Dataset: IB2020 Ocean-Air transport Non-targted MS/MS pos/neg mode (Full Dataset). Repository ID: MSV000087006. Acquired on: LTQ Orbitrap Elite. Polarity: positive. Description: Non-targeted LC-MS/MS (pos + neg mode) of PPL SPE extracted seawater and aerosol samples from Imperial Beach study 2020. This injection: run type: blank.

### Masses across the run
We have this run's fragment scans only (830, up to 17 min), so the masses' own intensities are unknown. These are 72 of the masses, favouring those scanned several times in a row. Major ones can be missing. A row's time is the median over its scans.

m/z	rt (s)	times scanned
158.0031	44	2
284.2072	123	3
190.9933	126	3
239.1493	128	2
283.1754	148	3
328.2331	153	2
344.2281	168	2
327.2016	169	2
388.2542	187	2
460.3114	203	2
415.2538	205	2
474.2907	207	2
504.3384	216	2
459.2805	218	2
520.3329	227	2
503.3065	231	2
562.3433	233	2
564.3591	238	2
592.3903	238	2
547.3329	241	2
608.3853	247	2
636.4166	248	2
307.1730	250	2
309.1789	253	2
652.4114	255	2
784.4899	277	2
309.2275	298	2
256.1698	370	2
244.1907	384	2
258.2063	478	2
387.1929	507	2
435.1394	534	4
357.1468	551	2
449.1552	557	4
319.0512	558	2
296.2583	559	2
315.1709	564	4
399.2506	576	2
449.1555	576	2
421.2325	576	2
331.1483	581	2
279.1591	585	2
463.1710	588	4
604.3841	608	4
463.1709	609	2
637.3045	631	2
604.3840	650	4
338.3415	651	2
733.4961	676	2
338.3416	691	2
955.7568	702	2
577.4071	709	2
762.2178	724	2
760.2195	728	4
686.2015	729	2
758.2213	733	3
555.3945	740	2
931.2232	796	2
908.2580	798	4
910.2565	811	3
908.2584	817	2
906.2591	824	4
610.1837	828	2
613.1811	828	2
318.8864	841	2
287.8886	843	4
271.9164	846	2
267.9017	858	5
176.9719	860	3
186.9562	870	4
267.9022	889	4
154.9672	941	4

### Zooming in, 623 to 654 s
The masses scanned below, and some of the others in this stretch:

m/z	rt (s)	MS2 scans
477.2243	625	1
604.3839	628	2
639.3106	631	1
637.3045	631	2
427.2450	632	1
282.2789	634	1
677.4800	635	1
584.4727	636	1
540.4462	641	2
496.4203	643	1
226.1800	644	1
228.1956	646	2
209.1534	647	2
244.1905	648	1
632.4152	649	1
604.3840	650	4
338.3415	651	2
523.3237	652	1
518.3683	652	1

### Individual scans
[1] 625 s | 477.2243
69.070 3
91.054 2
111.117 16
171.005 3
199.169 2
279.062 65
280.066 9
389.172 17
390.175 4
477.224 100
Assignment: Tentatively CC(C)C(=O)OCC(C)(C)C(OC(=O)c1ccccc1C(=O)OCc1ccccc1)C(C)C or a related isomer (C27H34O6, [M+Na]+). (p = 0.56)

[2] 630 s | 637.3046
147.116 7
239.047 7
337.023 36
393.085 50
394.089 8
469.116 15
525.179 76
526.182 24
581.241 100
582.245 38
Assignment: Mass differences fit C4H8 to 581.241. Ion formula probably C33H51O8P2+. (p = 0.58).
Chance of each structure for C33H50O8P2 [M+H]+: CC(C)(C)c1ccc(OP2(=O)OCC3(CO2)COP(=O)(Oc2ccc(C(C)(C)C)cc2C(C)(C)C)OC3)c(C(C)(C)C)c1: 0.47; none of these: 0.53

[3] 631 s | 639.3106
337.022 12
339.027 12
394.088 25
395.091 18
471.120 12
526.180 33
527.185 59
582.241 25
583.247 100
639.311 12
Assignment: Mass differences fit C4H8 to 583.247. Ion formula probably C33H51O8P2+. What was isolated is the M+2 isotope of that ion.

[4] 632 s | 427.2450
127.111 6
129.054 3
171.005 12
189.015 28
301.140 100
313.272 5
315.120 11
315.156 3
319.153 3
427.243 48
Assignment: Assigned product ions: 315.120 C16H20NaO5+, 301.140 C16H22NaO4+, 189.015 C8H6NaO4+, 127.111 C8H15O+. Likely formula C24H36O5 ([M+Na]+, ion C24H36NaO5+). (p = 0.85). Class: Benzene and substituted derivatives.
Chance of each structure for C24H36O5 [M+Na]+: 2-O-octanoyl 1-O-octyl benzene-1,2-dicarboxylate, CCCCCCCCOC(=O)c1ccccc1C(=O)OC(=O)CCCCCCC: 0.11; CCCCC(CC)COC(=O)c1ccccc1C(=O)OCC(CC)CCC(C)=O (in silico): 0.06; none of these: 0.83

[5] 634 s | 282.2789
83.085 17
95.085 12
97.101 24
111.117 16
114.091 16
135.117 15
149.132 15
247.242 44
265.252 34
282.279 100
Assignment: Mass differences fit NH3 to 265.252, H2O + NH3 to 247.242. Fragments: 265.252 C18H33O+, 247.242 C18H31+, 97.101 C7H13+, 83.085 C6H11+. Tentatively the lipid FA 18:1 amide (C18H35NO, [M+H]+). (p = 0.53)

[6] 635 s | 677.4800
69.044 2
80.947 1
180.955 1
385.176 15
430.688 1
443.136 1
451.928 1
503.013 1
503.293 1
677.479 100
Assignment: Composition C34H70NaO11+; not identified further. Another ion of the same compound would help confirm this.

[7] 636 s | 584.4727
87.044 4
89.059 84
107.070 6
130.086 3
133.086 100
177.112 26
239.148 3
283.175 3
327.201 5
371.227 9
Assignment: Fragment formulas: 133.086 C6H13O3+, 89.059 C4H9O2+. Tentatively CCCCCCCCCCCCCCOCCOCCOCCOCCOCCOCCOCCOCCO or a related isomer (C30H62O9, [M+NH4]+). (p = 0.62)

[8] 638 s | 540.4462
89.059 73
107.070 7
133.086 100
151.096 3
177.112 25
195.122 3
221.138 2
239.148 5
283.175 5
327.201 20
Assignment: Assigned product ions: 327.201 C14H31O8+, 283.175 C12H27O7+, 107.070 C4H11O3+. Tentatively CCCCCCCCCCCCCCOCCOCCOCCOCCOCCOCCOCCO or a related isomer (C28H58O8, [M+NH4]+). (p = 0.59)

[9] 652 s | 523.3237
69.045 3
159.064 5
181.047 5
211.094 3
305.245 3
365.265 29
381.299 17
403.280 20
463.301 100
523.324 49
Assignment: Mass differences fit C2H4O2 to 463.301. Likely formula C27H48O8 ([M+Na]+, ion C27H48NaO8+). (p = 0.99)

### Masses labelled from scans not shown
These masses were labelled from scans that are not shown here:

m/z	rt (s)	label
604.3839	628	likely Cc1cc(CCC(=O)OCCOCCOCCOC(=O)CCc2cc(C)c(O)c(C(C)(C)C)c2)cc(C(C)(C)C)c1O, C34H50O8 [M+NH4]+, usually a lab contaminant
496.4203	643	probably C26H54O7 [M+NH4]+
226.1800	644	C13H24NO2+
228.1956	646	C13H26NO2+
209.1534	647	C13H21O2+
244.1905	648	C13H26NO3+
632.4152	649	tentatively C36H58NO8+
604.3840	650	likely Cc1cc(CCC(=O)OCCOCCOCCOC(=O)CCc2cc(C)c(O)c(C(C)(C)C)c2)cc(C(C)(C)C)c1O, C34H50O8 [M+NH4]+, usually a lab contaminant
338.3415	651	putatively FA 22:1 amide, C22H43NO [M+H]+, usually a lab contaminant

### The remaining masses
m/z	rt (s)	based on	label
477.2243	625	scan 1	tentatively CC(C)C(=O)OCC(C)(C)C(OC(=O)c1ccccc1C(=O)OCc1ccccc1)C(C)C or an isomer, C27H34O6 [M+Na]+, usually a lab contaminant
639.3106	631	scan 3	perhaps an isotope peak of C33H51O8P2+
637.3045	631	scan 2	tentatively C33H51O8P2+
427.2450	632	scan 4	probably C24H36O5 [M+Na]+
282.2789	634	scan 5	tentatively FA 18:1 amide, C18H35NO [M+H]+, usually a lab contaminant
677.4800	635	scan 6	probably C34H70NaO11+
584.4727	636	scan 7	tentatively CCCCCCCCCCCCCCOCCOCCOCCOCCOCCOCCOCCOCCO or an isomer, C30H62O9 [M+NH4]+, usually a lab contaminant
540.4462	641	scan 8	tentatively CCCCCCCCCCCCCCOCCOCCOCCOCCOCCOCCOCCO or an isomer, C28H58O8 [M+NH4]+, usually a lab contaminant
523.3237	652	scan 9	probably C27H48O8 [M+Na]+
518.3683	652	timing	probably [M+NH4]+ of the molecule that gives 523.3237 (C27H48O8)

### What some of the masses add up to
- At 652 s, 2 masses probably come from one molecule, C27H48O8: 523.3237 [M+Na]+ and 518.3683 [M+NH4]+.